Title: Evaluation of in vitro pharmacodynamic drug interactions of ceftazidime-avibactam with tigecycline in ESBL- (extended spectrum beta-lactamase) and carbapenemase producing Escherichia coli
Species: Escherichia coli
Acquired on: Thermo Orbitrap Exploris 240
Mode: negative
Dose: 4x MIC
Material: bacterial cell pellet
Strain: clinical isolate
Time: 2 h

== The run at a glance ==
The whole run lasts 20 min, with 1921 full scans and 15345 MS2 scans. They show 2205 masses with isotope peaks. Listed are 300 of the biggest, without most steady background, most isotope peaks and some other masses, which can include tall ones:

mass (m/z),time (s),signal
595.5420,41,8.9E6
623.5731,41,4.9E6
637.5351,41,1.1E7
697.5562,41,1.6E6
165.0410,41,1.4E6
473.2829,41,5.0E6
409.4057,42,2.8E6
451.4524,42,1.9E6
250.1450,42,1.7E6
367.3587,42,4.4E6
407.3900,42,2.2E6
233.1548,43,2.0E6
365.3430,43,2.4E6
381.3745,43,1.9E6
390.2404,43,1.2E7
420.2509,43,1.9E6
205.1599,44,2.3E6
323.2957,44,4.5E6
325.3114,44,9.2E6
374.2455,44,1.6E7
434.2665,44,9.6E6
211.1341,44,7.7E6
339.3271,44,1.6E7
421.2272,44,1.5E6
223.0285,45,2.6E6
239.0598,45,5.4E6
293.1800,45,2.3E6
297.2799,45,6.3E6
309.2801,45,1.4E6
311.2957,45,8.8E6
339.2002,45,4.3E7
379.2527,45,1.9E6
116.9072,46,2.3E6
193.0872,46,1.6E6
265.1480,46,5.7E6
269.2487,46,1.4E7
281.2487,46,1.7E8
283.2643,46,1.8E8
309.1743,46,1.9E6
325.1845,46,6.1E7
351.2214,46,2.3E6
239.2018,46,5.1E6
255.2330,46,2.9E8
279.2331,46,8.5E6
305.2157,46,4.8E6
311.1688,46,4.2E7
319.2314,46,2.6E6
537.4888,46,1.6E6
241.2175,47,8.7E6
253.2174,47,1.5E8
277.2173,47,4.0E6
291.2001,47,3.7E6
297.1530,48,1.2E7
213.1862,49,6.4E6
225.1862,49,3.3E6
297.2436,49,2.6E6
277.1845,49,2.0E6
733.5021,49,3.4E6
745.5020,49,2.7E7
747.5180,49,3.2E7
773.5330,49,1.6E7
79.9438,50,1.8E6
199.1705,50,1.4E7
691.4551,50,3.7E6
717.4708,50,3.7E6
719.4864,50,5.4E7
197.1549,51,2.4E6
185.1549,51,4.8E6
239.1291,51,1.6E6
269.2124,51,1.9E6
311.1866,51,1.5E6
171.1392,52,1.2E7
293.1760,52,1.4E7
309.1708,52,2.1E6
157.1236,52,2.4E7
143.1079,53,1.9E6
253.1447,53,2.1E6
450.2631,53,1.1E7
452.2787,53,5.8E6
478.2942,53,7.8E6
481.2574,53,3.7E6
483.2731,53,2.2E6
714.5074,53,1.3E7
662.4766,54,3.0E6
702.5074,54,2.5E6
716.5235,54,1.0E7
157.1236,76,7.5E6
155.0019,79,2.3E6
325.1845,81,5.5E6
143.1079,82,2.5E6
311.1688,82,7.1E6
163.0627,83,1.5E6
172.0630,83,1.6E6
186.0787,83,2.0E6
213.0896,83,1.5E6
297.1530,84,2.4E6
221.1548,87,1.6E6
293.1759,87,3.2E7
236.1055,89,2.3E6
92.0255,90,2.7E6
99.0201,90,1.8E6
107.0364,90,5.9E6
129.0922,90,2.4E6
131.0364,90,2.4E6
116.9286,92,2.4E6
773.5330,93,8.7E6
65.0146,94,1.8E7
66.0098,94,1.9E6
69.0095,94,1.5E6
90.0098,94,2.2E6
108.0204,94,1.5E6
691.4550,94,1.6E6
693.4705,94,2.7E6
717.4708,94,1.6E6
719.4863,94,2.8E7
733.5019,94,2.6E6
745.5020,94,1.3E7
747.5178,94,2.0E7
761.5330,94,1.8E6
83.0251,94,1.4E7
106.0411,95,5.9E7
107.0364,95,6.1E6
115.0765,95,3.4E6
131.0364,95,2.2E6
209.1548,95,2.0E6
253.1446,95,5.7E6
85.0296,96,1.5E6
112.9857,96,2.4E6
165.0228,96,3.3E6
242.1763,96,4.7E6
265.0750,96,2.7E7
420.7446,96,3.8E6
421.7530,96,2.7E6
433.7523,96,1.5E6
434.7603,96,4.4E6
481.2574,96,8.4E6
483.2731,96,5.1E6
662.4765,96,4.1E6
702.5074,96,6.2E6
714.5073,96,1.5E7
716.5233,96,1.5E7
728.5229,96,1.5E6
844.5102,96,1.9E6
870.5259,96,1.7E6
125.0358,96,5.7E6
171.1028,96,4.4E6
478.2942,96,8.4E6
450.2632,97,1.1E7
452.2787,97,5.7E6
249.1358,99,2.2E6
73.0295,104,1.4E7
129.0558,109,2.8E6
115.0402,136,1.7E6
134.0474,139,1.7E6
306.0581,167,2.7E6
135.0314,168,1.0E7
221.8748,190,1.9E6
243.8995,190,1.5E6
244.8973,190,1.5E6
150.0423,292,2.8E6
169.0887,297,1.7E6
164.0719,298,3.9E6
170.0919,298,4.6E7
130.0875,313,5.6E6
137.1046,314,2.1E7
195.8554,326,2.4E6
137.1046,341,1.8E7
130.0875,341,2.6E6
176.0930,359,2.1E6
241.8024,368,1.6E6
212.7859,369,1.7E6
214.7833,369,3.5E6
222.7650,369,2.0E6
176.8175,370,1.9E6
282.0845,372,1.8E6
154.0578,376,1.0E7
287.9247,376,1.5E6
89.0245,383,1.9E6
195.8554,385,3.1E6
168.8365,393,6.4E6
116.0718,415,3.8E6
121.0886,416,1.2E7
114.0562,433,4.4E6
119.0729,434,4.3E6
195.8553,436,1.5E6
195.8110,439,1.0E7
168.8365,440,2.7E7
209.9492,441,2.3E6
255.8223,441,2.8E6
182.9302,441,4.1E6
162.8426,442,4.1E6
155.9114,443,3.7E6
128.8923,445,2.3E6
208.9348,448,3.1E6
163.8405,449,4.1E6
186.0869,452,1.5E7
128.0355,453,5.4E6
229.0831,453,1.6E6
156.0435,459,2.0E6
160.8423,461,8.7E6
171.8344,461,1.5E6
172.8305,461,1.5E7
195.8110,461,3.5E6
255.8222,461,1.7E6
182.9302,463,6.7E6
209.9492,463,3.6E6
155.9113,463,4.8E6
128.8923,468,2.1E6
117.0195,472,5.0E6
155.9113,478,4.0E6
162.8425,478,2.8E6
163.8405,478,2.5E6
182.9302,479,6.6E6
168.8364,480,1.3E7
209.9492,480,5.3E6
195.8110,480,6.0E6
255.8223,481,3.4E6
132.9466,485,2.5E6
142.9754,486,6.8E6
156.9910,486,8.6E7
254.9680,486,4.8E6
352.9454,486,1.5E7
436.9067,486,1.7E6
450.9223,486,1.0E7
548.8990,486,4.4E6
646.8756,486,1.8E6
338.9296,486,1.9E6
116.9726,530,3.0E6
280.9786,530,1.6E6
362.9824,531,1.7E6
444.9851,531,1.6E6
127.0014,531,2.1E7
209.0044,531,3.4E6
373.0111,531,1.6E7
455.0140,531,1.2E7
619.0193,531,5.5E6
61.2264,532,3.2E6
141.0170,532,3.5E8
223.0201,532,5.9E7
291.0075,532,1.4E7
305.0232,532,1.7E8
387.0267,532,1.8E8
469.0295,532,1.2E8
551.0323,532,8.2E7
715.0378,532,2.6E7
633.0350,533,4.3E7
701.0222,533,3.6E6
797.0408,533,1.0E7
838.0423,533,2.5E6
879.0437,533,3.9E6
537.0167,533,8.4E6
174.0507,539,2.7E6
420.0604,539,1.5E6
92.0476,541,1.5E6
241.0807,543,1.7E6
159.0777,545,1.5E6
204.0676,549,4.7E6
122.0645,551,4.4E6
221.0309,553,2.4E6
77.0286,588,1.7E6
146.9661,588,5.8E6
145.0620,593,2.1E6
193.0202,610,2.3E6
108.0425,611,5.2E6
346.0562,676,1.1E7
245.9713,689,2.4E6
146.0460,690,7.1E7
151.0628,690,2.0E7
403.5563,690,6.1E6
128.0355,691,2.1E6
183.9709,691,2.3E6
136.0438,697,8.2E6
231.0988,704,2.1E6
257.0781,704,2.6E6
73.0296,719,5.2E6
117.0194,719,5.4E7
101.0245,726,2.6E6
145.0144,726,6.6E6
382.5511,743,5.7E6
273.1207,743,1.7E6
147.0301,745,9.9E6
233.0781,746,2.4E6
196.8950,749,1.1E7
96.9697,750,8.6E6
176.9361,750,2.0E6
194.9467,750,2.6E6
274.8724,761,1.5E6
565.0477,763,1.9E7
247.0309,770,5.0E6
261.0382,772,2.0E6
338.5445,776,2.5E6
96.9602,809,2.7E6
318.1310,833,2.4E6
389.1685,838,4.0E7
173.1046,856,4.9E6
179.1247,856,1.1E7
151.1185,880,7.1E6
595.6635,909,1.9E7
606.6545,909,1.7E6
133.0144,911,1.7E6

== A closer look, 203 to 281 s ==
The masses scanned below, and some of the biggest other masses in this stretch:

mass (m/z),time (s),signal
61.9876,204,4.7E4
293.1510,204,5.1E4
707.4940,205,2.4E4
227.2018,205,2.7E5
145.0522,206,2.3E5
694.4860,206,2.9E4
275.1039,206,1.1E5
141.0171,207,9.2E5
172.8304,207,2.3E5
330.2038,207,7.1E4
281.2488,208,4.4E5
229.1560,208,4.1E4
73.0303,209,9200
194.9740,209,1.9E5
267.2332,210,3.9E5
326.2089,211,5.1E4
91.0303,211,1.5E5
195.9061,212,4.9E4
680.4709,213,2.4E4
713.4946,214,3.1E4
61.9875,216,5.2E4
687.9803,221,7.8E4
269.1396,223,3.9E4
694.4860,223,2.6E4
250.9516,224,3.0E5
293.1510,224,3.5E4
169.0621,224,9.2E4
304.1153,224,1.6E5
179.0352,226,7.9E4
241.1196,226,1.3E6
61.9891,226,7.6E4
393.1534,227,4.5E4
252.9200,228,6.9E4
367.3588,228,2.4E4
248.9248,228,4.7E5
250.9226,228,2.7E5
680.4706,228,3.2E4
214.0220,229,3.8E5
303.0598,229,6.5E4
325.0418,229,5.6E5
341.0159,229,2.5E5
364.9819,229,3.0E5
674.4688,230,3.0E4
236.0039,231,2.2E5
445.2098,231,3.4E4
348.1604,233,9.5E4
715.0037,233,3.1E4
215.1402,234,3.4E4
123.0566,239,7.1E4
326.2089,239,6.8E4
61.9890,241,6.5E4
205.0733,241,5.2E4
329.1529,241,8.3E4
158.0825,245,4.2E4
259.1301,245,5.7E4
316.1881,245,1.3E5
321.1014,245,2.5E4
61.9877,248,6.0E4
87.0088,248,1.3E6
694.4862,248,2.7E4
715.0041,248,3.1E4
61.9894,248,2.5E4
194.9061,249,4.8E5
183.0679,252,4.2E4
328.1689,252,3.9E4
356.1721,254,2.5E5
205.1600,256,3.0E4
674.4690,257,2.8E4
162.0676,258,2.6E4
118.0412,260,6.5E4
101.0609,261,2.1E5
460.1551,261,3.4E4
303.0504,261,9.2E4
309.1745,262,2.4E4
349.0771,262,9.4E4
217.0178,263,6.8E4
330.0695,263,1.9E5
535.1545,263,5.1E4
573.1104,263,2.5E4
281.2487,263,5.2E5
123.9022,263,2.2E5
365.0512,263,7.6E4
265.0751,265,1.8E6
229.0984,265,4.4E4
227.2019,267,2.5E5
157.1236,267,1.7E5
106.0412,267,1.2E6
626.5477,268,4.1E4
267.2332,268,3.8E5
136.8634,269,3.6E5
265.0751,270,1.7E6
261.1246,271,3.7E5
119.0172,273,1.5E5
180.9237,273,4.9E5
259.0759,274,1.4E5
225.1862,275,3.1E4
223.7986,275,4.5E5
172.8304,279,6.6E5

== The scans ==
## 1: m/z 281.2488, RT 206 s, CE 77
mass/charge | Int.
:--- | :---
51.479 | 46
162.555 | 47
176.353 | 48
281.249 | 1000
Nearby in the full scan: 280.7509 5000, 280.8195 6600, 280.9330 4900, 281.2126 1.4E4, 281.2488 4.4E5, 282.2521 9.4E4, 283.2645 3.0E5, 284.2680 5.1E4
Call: The ion is C18H33O2-. A better scan would help confirm this.

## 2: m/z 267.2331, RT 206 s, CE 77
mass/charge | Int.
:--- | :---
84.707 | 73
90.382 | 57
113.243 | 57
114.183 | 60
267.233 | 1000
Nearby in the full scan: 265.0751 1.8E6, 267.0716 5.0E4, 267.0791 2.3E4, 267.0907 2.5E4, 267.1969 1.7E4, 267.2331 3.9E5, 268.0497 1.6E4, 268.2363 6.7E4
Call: Best ion formula, uncertain: C17H31O2-. A better scan would help confirm this.

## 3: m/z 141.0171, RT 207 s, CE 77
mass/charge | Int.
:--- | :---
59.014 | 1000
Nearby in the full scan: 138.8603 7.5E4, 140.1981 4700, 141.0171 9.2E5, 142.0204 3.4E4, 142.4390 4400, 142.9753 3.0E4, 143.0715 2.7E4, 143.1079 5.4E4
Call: Best ion formula, uncertain: C4H6NaO4-. Another ion of the same compound would help confirm this.
Fragment ions:
- 59.014 C2H3O2- loss of C2H3NaO2

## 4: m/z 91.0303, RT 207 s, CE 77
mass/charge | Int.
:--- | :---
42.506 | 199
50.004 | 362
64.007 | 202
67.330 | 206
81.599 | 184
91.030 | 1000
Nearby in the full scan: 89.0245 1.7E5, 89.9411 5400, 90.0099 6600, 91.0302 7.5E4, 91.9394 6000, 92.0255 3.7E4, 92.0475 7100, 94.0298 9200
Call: The ion is C5H3N2-. A better scan would help confirm this.

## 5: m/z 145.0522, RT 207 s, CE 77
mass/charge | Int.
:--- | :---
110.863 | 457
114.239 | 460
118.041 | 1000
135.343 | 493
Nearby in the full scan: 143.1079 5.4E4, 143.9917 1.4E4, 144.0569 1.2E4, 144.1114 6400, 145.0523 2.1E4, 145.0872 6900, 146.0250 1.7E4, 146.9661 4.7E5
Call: The ion is C7H5N4-. A better scan would help confirm this. Much of the strong signal is not assigned to this ion.

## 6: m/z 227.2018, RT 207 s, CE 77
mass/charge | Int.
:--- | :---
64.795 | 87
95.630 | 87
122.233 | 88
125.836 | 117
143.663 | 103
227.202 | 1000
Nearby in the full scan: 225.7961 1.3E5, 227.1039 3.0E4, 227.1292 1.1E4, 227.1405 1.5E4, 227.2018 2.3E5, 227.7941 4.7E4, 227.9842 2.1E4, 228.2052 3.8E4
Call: The ion is C14H27O2-. A better scan would help confirm this.

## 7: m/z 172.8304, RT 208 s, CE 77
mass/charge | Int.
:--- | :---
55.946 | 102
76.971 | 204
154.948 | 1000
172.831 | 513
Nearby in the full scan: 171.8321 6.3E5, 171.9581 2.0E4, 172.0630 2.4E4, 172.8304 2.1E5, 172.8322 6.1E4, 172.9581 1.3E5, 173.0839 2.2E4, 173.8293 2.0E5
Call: Reads as inorganic or metal-containing ion. A better scan would help confirm this. The spectrum may be mixed.

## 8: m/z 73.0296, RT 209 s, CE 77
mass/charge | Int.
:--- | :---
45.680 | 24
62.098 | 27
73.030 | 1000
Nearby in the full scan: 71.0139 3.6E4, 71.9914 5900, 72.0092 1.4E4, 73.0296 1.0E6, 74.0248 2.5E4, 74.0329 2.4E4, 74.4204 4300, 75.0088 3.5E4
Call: The ion is C3H5O2-. A better scan would help confirm this.

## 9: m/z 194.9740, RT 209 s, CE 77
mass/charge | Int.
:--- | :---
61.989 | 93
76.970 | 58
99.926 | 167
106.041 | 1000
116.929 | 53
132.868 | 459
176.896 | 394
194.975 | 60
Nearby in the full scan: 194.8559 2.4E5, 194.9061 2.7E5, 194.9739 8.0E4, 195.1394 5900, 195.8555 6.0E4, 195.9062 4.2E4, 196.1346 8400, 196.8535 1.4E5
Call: Reads as inorganic or metal-containing ion. A better scan would help confirm this. The spectrum may be mixed.

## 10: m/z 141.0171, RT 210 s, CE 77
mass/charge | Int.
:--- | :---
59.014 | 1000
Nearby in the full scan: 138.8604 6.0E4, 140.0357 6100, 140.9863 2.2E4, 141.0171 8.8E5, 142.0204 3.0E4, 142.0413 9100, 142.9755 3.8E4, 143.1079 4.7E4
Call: Best ion formula, uncertain: C4H6NaO4-. Another ion of the same compound would help confirm this.
Fragment ions:
- 59.014 C2H3O2- loss of C2H3NaO2

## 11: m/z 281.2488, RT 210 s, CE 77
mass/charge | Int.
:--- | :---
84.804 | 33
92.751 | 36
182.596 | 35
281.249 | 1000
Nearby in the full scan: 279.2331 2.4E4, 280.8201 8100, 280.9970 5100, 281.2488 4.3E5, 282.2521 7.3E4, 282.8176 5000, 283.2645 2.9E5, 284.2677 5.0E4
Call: The ion is C18H33O2-. A better scan would help confirm this.

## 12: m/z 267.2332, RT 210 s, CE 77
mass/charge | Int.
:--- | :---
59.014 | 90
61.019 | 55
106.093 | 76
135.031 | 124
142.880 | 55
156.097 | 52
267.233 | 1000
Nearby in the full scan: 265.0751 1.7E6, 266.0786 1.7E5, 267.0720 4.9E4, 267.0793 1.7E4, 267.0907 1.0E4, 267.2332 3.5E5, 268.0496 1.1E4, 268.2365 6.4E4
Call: Best ion formula, uncertain: C17H31O2-.

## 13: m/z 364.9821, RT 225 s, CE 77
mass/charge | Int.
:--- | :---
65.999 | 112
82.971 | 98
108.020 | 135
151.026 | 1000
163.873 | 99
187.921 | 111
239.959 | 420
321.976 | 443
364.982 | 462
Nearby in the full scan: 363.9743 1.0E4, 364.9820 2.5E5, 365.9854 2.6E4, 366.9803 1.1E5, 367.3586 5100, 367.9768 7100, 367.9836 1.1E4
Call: Precursor loses HNCO to 321.976.

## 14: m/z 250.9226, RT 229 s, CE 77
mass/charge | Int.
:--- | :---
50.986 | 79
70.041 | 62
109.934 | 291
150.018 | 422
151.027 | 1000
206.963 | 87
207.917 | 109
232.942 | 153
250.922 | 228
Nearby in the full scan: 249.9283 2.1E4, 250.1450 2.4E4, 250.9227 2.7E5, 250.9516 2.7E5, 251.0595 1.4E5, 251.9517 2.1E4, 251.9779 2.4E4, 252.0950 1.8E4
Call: Unassigned. The spectrum may be mixed.

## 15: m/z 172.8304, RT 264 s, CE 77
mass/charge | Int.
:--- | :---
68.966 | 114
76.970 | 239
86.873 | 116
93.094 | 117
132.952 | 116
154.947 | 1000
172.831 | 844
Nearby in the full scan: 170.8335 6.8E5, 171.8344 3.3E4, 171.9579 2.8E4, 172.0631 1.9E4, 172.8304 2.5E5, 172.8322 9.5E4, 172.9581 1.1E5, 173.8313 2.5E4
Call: Reads as inorganic or metal-containing ion.

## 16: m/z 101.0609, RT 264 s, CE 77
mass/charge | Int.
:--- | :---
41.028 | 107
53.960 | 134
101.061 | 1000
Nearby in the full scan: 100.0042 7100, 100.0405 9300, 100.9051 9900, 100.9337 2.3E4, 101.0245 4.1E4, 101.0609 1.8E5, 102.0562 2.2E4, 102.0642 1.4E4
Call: Best ion formula, uncertain: C5H9O2-. A better scan would help confirm this.

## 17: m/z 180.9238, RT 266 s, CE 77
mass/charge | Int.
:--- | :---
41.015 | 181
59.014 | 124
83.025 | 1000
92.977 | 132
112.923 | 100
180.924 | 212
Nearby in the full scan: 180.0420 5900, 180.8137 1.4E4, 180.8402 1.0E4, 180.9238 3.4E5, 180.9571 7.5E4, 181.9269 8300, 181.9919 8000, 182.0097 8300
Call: Unassigned.

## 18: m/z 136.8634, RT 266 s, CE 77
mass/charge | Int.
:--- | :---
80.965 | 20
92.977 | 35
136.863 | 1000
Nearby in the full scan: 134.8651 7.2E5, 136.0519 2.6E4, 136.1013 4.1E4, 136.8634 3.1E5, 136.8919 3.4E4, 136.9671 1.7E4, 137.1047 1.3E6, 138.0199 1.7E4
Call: Reads as inorganic or metal-containing ion. A better scan would help confirm this. The spectrum may be mixed.

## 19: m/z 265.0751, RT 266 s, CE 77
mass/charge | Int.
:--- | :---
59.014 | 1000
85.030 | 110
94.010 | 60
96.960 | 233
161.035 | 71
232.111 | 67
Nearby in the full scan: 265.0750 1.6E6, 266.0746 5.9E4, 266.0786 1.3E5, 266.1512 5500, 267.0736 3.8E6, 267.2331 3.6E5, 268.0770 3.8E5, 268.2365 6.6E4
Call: C10H17O6S-; most likely C10H18O6S as [M-H]-. No structure assigned. A better scan would help confirm this.
Fragment ions:
- 59.014 C2H3O2-
- 85.030 C4H5O2- loss of C6H12O4S
- 96.960 HO4S- loss of C10H16O2

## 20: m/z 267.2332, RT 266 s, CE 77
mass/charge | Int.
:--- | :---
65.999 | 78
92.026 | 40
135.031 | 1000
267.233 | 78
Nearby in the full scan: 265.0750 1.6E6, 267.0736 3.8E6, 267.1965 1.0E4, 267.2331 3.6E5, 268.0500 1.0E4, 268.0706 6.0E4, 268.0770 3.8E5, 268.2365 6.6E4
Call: Best ion formula, uncertain: C17H31O2-. Much of the strong signal is not assigned to this ion. The spectrum may be mixed.

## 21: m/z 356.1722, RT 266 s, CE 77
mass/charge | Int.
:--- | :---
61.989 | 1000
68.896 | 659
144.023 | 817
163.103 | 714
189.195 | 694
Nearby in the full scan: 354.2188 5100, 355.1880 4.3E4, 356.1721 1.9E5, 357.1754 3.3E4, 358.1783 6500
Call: Best ion formula, uncertain: C17H26NO7-. A better scan would help confirm this. Much of the strong signal is not assigned to this ion.

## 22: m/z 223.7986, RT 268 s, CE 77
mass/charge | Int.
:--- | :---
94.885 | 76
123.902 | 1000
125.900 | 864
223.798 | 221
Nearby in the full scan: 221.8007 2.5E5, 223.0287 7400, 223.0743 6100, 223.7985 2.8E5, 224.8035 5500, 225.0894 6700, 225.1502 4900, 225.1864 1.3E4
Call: Reads as inorganic or metal-containing ion. A better scan would help confirm this.

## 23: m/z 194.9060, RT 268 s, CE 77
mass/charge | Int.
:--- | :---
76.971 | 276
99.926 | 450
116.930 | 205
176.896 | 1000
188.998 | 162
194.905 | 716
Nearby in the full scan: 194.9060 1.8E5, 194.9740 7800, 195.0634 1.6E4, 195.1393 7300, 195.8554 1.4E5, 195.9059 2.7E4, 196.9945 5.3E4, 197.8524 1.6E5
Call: Reads as inorganic or metal-containing ion.

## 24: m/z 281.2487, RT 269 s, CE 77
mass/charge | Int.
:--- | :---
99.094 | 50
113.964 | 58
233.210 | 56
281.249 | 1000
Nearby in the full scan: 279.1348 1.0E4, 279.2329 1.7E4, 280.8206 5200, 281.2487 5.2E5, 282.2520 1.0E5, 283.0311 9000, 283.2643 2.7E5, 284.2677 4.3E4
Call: The ion is C18H33O2-.

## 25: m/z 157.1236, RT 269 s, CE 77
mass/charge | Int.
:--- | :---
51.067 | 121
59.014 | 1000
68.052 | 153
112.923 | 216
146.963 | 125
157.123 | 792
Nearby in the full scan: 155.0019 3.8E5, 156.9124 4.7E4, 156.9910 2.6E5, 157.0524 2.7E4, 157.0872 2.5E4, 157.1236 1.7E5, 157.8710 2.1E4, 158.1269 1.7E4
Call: C9H17O2-; most likely C9H18O2 as [M-H]-. No structure assigned. The spectrum may be mixed.
Ranked candidates for C9H18O2 [M-H]-:
- Heptyl acetate, CCCCCCCOC(C)=O, p=0.28
- none of these, p=0.72
Fragment ions:
- 59.014 C2H3O2- loss of C7H14
- 157.123 C9H17O2- precursor

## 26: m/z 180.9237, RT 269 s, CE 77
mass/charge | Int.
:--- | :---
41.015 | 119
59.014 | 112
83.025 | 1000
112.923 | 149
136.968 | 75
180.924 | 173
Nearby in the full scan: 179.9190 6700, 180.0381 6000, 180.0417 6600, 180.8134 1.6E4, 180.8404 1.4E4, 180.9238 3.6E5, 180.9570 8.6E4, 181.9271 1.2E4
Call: Unassigned.

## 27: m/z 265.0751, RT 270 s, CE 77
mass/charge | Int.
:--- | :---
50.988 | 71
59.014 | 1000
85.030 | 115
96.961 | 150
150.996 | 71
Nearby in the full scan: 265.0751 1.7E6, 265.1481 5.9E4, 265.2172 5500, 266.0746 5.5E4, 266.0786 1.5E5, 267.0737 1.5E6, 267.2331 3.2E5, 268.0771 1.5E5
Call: C10H17O6S-; most likely C10H18O6S as [M-H]-. No structure assigned. A better scan would help confirm this.
Fragment ions:
- 59.014 C2H3O2-
- 85.030 C4H5O2- loss of C6H12O4S
- 96.961 HO4S- loss of C10H16O2

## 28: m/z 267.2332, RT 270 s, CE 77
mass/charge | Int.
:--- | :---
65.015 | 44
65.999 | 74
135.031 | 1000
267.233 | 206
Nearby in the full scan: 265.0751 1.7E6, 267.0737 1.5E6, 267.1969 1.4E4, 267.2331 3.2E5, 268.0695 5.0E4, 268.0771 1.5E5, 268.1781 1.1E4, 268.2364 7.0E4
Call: Best ion formula, uncertain: C17H31O2-. Much of the strong signal is not assigned to this ion. The spectrum may be mixed.

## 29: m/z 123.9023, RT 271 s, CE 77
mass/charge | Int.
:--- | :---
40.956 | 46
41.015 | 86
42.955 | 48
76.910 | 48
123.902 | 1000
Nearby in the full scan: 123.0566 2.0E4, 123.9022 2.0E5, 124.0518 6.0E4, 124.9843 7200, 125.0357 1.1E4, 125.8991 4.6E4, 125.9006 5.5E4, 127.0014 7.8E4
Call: Reads as inorganic or metal-containing ion.

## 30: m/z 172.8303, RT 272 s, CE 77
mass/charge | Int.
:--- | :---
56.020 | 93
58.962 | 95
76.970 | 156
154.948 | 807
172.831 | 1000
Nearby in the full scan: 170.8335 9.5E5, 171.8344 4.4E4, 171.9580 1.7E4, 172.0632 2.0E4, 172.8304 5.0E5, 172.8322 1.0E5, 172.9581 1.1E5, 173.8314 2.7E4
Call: Reads as inorganic or metal-containing ion.

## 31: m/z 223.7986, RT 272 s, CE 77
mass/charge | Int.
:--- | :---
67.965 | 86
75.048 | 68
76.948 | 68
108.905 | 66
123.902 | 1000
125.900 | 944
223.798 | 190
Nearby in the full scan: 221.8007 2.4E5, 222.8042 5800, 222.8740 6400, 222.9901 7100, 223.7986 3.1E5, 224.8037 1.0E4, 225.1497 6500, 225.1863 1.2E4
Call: Reads as inorganic or metal-containing ion. A better scan would help confirm this.

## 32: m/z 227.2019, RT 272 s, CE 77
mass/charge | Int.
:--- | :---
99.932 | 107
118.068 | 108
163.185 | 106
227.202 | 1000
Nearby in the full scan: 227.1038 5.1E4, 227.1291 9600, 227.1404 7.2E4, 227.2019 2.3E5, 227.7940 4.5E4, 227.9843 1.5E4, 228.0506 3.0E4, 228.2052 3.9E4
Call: The ion is C14H27O2-.

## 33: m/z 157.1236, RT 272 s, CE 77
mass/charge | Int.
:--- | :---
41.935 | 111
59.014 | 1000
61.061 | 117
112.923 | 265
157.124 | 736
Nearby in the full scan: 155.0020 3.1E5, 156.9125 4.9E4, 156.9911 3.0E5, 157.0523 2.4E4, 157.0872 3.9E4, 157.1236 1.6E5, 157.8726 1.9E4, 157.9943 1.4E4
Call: C9H17O2-; most likely C9H18O2 as [M-H]-. No structure assigned. The spectrum may be mixed.
Ranked candidates for C9H18O2 [M-H]-:
- Heptyl acetate, CCCCCCCOC(C)=O, p=0.28
- none of these, p=0.72
Fragment ions:
- 59.014 C2H3O2- loss of C7H14
- 157.124 C9H17O2- precursor

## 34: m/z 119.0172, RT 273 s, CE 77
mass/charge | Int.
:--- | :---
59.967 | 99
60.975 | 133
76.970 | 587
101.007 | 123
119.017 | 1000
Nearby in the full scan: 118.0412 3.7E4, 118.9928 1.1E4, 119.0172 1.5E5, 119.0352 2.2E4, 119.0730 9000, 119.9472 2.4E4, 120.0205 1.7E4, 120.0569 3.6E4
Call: Best ion formula, uncertain: C4H7O2S-.
Fragment ions:
- 60.975 CHOS- loss of C3H6O
- 76.970 CHO2S- loss of C3H6
- 101.007 C4H5OS- loss of H2O
- 119.017 C4H7O2S- precursor

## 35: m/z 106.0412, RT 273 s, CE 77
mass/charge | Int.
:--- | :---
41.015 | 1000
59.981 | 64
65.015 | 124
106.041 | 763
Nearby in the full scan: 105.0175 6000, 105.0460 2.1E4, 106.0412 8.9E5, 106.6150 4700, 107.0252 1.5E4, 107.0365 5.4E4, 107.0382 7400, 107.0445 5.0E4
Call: C5H4N3-; most likely C5H5N3 as [M-H]-. No structure assigned.
Ranked candidates for C5H5N3 [M-H]-:
- 2-ethanimidoylpropanedinitrile, CC(=N)C(C#N)C#N, p=0.14
- none of these, p=0.86
Fragment ions:
- 65.015 C3HN2- loss of C2H3N
- 106.041 C5H4N3- precursor

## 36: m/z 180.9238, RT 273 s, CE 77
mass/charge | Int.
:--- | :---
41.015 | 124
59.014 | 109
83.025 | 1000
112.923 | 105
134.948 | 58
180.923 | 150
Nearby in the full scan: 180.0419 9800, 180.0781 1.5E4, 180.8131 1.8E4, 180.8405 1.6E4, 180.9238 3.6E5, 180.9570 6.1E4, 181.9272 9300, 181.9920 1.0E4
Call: No confident match or formula.

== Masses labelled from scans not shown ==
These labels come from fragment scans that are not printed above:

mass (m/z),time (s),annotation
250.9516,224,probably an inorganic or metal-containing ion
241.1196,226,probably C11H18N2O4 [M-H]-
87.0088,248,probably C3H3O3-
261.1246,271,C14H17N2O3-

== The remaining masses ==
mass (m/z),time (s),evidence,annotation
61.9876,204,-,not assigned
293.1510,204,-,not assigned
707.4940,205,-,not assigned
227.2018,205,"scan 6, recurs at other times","probably C14H27O2- (perhaps background, or a peak's tail)"
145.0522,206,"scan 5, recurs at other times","probably C7H5N4- (the spectrum may be mixed) (perhaps background, or a peak's tail)"
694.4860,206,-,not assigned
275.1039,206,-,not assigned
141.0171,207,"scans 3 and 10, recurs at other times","tentatively C4H6NaO4- (perhaps background, or a peak's tail)"
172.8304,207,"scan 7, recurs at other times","probably an inorganic or metal-containing ion (perhaps background, or a peak's tail)"
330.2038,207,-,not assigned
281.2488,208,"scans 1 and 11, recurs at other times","probably C18H33O2- (perhaps background, or a peak's tail)"
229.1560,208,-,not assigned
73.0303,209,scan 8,probably C3H5O2-
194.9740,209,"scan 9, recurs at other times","probably an inorganic or metal-containing ion (perhaps background, or a peak's tail)"
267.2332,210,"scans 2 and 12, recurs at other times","tentatively C17H31O2- (perhaps background, or a peak's tail)"
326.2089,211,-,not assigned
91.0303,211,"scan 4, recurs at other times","probably C5H3N2- (perhaps background, or a peak's tail)"
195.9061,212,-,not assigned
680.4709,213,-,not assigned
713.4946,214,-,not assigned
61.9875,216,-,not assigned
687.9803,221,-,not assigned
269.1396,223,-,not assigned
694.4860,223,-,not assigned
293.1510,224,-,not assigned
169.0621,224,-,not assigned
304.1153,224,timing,probably [M+NO3]- of the molecule that gives 241.1196 (C11H18N2O4)
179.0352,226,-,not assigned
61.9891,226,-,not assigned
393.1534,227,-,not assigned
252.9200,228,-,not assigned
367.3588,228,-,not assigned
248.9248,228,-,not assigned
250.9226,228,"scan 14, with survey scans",probably an isotope peak of 248.9248
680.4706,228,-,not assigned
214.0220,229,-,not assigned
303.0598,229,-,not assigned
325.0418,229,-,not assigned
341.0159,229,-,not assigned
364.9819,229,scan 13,not assigned
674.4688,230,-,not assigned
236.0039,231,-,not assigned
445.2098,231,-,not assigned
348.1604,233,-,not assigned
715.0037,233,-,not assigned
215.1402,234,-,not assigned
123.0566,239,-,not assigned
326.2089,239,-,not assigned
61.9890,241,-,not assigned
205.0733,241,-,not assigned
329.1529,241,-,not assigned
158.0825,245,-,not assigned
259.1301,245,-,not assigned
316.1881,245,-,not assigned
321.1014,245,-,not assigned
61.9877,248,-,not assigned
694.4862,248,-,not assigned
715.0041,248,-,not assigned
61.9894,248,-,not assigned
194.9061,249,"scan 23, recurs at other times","probably an inorganic or metal-containing ion (perhaps background, or a peak's tail)"
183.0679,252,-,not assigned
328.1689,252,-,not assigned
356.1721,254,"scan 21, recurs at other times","tentatively C17H26NO7- (the spectrum may be mixed) (perhaps background, or a peak's tail)"
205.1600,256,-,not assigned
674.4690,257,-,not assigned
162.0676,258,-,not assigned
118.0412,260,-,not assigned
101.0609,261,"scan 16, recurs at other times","tentatively C5H9O2- (perhaps background, or a peak's tail)"
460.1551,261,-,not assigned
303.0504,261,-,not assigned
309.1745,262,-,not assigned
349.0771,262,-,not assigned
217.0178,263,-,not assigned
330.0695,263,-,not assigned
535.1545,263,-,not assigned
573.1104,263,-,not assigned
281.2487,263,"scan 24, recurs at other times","probably C18H33O2- (perhaps background, or a peak's tail)"
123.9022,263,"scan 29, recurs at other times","probably an inorganic or metal-containing ion (perhaps background, or a peak's tail)"
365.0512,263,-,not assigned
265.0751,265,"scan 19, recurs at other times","probably C10H18O6S [M-H]- (perhaps background, or a peak's tail)"
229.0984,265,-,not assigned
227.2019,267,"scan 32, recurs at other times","probably C14H27O2- (perhaps background, or a peak's tail)"
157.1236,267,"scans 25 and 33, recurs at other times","probably C9H18O2 [M-H]- (the spectrum may be mixed) (perhaps background, or a peak's tail)"
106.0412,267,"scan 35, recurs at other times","probably C5H5N3 [M-H]- (perhaps background, or a peak's tail)"
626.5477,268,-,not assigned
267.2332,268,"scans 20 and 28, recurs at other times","tentatively C17H31O2- (the spectrum may be mixed) (perhaps background, or a peak's tail)"
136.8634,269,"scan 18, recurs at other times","probably an inorganic or metal-containing ion (perhaps background, or a peak's tail)"
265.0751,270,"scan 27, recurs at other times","probably C10H18O6S [M-H]- (perhaps background, or a peak's tail)"
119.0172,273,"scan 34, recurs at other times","tentatively C4H7O2S- (perhaps background, or a peak's tail)"
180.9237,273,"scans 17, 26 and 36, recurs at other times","not assigned (perhaps background, or a peak's tail)"
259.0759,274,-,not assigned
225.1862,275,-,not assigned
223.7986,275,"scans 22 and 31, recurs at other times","probably an inorganic or metal-containing ion (perhaps background, or a peak's tail)"
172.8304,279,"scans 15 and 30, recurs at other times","probably an inorganic or metal-containing ion (perhaps background, or a peak's tail)"

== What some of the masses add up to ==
- At 226 s, 2 masses probably come from one molecule, C11H18N2O4: 241.1196 [M-H]- and 304.1153 [M+NO3]-.